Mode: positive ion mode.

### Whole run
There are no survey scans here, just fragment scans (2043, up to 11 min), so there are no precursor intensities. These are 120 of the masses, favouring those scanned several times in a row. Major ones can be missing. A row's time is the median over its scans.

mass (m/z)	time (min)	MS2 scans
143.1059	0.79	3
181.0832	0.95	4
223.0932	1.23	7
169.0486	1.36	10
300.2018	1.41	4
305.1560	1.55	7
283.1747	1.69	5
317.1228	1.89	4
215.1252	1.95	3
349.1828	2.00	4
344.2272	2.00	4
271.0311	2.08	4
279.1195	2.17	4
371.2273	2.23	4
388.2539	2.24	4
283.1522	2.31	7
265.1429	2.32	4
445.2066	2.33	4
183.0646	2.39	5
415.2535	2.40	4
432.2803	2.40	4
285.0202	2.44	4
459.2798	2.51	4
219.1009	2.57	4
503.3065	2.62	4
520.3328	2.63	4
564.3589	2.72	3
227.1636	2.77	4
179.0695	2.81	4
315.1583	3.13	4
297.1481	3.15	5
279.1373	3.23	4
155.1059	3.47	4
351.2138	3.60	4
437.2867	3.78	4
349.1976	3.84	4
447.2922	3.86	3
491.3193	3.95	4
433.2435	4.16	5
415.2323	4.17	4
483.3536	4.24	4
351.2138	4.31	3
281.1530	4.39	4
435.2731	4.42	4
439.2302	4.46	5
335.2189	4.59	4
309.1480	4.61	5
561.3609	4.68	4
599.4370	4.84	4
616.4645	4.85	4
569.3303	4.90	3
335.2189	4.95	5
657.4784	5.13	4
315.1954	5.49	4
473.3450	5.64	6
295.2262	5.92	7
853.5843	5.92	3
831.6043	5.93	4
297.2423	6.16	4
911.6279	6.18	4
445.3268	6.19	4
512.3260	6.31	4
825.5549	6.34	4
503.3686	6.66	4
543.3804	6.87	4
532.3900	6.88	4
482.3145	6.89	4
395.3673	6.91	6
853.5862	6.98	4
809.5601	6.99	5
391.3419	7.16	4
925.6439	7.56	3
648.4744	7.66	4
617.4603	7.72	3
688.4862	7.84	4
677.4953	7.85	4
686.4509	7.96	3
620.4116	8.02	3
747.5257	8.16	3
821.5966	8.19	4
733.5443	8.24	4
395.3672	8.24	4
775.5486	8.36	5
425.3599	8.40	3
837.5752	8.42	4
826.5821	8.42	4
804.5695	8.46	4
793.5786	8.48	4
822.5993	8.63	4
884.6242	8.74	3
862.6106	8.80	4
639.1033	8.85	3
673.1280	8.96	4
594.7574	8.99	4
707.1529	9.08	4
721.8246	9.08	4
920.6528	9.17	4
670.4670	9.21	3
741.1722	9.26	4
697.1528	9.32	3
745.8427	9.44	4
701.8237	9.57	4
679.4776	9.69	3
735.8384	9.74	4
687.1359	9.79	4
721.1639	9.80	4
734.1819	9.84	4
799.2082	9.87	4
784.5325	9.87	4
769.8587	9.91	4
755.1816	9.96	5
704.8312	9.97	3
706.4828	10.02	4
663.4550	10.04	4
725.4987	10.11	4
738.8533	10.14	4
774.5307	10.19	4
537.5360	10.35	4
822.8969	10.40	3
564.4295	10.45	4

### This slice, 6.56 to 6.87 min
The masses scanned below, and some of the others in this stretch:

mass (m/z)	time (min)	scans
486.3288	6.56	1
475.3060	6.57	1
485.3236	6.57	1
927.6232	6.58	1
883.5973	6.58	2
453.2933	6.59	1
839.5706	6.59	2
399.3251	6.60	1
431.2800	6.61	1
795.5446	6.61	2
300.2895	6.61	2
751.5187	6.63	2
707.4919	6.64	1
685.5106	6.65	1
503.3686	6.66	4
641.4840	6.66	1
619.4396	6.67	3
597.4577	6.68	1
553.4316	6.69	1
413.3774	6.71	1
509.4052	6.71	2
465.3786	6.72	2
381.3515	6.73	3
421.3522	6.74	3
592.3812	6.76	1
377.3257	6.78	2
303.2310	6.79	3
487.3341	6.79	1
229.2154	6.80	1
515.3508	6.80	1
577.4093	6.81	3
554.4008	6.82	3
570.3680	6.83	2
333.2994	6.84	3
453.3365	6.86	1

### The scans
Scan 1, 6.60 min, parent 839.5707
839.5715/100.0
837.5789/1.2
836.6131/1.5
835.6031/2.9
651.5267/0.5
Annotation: Tentative composition C41H84NaO15+. This ion alone may not settle the call.

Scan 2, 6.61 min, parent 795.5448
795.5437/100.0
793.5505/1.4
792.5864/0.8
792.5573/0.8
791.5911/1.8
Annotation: Tentative composition C39H80NaO14+. This ion alone may not settle the call.

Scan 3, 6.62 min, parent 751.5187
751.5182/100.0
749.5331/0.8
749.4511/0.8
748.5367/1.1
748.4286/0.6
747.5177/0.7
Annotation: Tentative composition C37H76NaO13+. This ion alone may not settle the call.

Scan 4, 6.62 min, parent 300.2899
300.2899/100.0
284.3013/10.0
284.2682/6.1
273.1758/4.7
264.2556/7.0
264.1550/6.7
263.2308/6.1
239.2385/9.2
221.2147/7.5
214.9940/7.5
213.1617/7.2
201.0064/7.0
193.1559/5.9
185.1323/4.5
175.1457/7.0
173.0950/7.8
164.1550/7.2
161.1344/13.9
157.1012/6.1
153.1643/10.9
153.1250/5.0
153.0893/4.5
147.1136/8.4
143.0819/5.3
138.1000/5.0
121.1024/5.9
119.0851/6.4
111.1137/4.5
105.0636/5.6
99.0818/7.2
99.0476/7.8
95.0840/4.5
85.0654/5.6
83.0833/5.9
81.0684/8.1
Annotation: Tentative composition C18H38NO2+.

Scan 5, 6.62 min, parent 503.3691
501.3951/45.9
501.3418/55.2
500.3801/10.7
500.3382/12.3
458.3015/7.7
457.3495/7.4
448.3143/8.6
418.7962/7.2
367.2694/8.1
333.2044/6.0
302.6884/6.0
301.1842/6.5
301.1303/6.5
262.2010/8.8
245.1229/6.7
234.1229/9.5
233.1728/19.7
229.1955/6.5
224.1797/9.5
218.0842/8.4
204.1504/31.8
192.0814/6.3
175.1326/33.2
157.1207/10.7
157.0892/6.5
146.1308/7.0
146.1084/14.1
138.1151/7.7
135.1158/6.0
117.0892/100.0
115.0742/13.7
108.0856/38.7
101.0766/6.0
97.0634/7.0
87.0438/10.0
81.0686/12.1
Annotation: Small ions: 135.1158 C10H15+, 87.0438 C4H7O2+.

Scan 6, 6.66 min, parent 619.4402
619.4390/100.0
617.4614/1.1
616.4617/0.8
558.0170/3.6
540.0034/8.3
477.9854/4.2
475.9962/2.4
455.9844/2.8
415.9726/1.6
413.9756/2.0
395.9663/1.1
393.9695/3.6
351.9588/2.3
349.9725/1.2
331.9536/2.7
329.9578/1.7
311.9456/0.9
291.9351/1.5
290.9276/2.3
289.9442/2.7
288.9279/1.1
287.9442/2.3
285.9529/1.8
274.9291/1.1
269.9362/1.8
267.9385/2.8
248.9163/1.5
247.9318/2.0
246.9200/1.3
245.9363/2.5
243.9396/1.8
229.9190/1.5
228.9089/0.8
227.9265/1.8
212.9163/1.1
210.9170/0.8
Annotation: The ion is C31H64NaO10+. This ion alone may not settle the call.

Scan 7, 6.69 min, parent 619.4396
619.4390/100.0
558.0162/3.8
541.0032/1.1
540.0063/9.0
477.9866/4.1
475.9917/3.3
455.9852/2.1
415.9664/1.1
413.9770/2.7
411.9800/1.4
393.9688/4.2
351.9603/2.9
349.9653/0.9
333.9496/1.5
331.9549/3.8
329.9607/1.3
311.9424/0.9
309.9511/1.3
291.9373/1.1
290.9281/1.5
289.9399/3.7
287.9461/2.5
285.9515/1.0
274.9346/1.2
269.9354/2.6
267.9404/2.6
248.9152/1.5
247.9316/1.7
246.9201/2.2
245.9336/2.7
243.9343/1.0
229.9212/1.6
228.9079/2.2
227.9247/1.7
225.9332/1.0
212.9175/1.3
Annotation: Tentative composition C31H64NaO10+. This ion alone may not settle the call.

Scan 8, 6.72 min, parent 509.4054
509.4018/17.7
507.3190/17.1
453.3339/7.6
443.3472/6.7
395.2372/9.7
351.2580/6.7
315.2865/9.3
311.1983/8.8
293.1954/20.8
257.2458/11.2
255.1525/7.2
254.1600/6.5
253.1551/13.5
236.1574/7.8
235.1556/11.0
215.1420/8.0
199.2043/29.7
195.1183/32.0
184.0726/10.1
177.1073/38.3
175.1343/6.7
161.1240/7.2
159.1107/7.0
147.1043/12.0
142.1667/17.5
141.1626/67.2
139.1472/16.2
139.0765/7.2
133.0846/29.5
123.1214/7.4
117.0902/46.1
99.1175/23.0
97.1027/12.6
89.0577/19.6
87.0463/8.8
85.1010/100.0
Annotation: Ion C27H57O8+, likely [M+H]+ of C27H56O8; structure open. This scan alone may not settle the call. (p = 0.73).
Peaks:
- 85.1010: C6H13+
- 99.1175: C7H15+
- 117.0902: C6H13O2+
- 139.1472: C10H19+
- 141.1626: C10H21+
- 199.2043: C13H27O+
- 215.1420: C15H19O+
- 257.2458: C16H33O2+
- 293.1954: C14H29O6+
- 509.4018: C27H57O8+ precursor

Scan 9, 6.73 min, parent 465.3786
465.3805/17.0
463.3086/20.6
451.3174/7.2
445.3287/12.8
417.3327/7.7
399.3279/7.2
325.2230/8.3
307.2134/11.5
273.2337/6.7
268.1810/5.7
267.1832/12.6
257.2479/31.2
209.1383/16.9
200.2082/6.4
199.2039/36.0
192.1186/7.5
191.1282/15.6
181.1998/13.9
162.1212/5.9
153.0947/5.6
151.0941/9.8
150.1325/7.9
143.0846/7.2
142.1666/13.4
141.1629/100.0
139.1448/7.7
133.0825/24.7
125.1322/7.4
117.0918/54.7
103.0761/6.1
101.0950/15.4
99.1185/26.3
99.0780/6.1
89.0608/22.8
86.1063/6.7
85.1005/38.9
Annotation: Tentative composition C25H53O7+. This scan alone may not settle the call.

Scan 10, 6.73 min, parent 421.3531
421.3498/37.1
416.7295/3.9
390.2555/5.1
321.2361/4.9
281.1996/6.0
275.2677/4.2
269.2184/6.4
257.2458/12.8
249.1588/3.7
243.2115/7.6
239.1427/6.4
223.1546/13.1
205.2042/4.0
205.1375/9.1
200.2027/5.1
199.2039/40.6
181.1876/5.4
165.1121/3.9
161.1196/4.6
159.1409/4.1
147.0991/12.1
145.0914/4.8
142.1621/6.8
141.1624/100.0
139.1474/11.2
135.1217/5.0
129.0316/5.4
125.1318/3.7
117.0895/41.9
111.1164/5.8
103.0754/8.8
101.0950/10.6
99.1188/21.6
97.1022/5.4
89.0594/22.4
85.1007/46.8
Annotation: Ion C23H49O6+, likely [M+H]+ of C23H48O6; structure open. This scan alone may not settle the call. (p = 0.71).
Peaks:
- 85.1007: C6H13+
- 101.0950: C6H13O+
- 103.0754: C5H11O2+
- 111.1164: C8H15+
- 139.1474: C10H19+
- 141.1624: C10H21+
- 257.2458: C16H33O2+
- 421.3498: C23H49O6+ precursor

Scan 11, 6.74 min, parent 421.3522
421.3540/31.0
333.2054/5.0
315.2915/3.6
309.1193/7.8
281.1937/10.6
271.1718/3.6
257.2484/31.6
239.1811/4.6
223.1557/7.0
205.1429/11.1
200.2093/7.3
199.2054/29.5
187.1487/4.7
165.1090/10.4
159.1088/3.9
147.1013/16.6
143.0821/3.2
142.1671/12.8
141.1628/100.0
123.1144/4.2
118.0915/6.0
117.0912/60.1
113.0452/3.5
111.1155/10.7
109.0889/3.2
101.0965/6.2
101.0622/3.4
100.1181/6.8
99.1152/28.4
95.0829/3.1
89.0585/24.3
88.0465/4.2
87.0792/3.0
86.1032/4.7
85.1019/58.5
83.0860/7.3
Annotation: Ion C23H49O6+, likely [M+H]+ of C23H48O6; structure open. This scan alone may not settle the call. (p = 0.71).
Peaks:
- 83.0860: C6H11+
- 101.0965: C6H13O+
- 111.1155: C8H15+
- 117.0912: C6H13O2+
- 141.1628: C10H21+
- 147.1013: C7H15O3+
- 199.2054: C13H27O+
- 205.1429: C10H21O4+
- 281.1937: C13H29O6+
- 421.3540: C23H49O6+ precursor

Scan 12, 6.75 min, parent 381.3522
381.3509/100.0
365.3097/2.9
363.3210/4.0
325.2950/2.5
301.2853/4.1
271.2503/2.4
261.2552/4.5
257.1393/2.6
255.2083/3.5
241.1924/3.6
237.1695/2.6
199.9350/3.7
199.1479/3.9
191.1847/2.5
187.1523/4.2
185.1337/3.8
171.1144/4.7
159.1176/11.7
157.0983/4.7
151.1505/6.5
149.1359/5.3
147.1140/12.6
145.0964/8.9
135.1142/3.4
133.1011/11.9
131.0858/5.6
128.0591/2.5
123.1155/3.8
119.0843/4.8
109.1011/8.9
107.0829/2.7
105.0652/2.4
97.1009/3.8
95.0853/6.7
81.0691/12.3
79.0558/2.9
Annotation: The ion is C28H45+. This scan alone may not settle the call.

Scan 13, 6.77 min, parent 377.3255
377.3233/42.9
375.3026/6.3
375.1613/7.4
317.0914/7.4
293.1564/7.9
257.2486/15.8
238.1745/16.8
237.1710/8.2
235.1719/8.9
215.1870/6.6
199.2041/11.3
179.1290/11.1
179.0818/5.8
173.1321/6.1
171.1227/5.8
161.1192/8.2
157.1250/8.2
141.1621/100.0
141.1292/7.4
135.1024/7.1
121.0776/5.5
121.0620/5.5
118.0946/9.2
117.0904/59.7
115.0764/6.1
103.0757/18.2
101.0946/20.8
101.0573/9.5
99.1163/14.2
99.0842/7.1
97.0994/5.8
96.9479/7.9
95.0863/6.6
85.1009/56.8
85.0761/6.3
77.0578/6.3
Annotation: Tentative composition C21H45O5+. This scan alone may not settle the call.

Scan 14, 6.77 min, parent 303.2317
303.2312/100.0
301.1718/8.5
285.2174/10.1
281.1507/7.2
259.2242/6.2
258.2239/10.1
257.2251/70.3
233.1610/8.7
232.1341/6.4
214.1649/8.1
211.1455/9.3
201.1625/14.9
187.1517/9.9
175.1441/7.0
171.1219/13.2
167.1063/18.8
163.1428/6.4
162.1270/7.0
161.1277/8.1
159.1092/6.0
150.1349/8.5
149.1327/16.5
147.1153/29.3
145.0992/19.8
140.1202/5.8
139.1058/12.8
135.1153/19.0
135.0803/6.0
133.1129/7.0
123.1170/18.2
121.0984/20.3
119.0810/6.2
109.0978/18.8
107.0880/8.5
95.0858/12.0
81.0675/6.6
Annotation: The ion is C20H31O2+.

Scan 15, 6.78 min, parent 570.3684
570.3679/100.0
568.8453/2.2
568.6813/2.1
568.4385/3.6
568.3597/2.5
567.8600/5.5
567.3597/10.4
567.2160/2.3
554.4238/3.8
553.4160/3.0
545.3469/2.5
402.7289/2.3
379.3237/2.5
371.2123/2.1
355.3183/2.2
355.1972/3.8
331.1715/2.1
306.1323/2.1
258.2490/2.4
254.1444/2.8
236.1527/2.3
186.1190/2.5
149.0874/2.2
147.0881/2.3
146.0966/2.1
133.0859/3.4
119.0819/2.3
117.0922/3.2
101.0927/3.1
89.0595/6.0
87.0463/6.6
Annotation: Small ions: 146.0966 C10H12N+, 133.0859 C6H13O3+, 89.0595 C4H9O2+. Commonly read as 133.0859 (polyethylene glycol unit), 89.0595 (polyethylene glycol unit), though other structures fit.

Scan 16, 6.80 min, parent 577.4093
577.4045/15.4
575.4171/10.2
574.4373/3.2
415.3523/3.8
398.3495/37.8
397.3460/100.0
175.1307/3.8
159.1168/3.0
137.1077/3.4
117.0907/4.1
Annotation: Tentative composition C34H57O7+. This scan alone may not settle the call. (p = 0.81).
Candidates for C34H56O7 [M+H]+, with the chance of each:
- 0.10 CC1CCC2(CC3CC4C5CCC6CC(OC7OC(CO)C(O)C(O)C7O)CCC6(C)C5CCC4(C)C3C2C)OC1
- 0.09 CC(C)C(C)CCC(C)C1CCC2C3CC=C4CC(OC5OC(CO)C(O)C(O)C5O)CCC4(C)C3C(=O)CC12C
- 0.81 none of these
Peaks:
- 117.0907: C6H13O2+
- 397.3460: C28H45O+
- 577.4045: C34H57O7+ precursor

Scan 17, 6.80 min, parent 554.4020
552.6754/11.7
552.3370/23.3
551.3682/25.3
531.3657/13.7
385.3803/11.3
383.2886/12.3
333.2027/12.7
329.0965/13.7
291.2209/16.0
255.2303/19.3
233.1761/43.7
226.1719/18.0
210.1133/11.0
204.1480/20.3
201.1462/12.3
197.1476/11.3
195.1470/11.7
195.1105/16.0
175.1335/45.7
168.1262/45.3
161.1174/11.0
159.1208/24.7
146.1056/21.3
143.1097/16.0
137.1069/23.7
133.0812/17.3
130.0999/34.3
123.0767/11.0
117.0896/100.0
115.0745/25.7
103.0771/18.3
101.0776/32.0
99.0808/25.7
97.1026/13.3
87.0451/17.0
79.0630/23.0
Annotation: Small ions: 161.1174 C8H17O3+, 137.1069 C8H13N2+, 99.0808 C6H11O+.

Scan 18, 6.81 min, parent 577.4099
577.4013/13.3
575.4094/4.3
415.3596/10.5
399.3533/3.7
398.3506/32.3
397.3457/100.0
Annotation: Tentative composition C34H57O7+. This scan alone may not settle the call. (p = 0.81).
Candidates for C34H56O7 [M+H]+, with the chance of each:
- 0.10 CC1CCC2(CC3CC4C5CCC6CC(OC7OC(CO)C(O)C(O)C7O)CCC6(C)C5CCC4(C)C3C2C)OC1
- 0.09 CC(C)C(C)CCC(C)C1CCC2C3CC=C4CC(OC5OC(CO)C(O)C(O)C5O)CCC4(C)C3C(=O)CC12C
- 0.81 none of these
Peaks:
- 397.3457: C28H45O+
- 577.4013: C34H57O7+ precursor

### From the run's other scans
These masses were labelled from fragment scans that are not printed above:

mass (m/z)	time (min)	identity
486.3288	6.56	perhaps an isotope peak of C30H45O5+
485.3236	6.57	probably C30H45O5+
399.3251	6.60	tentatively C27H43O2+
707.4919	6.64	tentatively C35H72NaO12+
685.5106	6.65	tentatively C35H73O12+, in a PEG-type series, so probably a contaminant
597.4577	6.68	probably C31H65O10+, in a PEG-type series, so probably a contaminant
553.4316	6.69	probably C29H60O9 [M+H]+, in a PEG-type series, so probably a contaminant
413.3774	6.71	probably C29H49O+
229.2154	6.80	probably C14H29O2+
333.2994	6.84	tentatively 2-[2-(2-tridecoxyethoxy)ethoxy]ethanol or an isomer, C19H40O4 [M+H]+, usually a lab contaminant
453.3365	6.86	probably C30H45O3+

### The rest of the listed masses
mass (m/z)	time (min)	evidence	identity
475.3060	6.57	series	likely a PEG-type polymer or detergent, in a series 44.026 Da apart in neutral mass
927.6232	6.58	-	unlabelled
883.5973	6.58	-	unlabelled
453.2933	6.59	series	likely a PEG-type polymer or detergent, in a series 44.026 Da apart in neutral mass
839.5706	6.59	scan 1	tentatively C41H84NaO15+
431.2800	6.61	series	likely a PEG-type polymer or detergent, in a series 44.026 Da apart in neutral mass
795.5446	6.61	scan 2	tentatively C39H80NaO14+
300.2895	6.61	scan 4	tentatively C18H38NO2+
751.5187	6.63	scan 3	tentatively C37H76NaO13+
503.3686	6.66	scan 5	unlabelled
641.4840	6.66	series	likely a PEG-type polymer or detergent, in a series 44.026 Da apart in neutral mass
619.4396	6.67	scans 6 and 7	probably C31H64NaO10+
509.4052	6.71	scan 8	probably C27H56O8 [M+H]+, in a PEG-type series, so probably a contaminant
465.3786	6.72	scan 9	tentatively C25H53O7+, in a PEG-type series, so probably a contaminant
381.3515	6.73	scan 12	probably C28H45+
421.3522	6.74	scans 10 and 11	probably C23H48O6 [M+H]+, in a PEG-type series, so probably a contaminant
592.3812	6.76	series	likely a PEG-type polymer or detergent, in a series 44.026 Da apart in neutral mass
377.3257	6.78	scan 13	tentatively C21H45O5+, in a PEG-type series, so probably a contaminant
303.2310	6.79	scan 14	probably C20H31O2+
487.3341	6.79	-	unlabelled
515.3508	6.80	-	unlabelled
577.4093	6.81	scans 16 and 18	tentatively C34H57O7+
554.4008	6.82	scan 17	unlabelled
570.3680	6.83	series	likely a PEG-type polymer or detergent, in a series 44.026 Da apart in neutral mass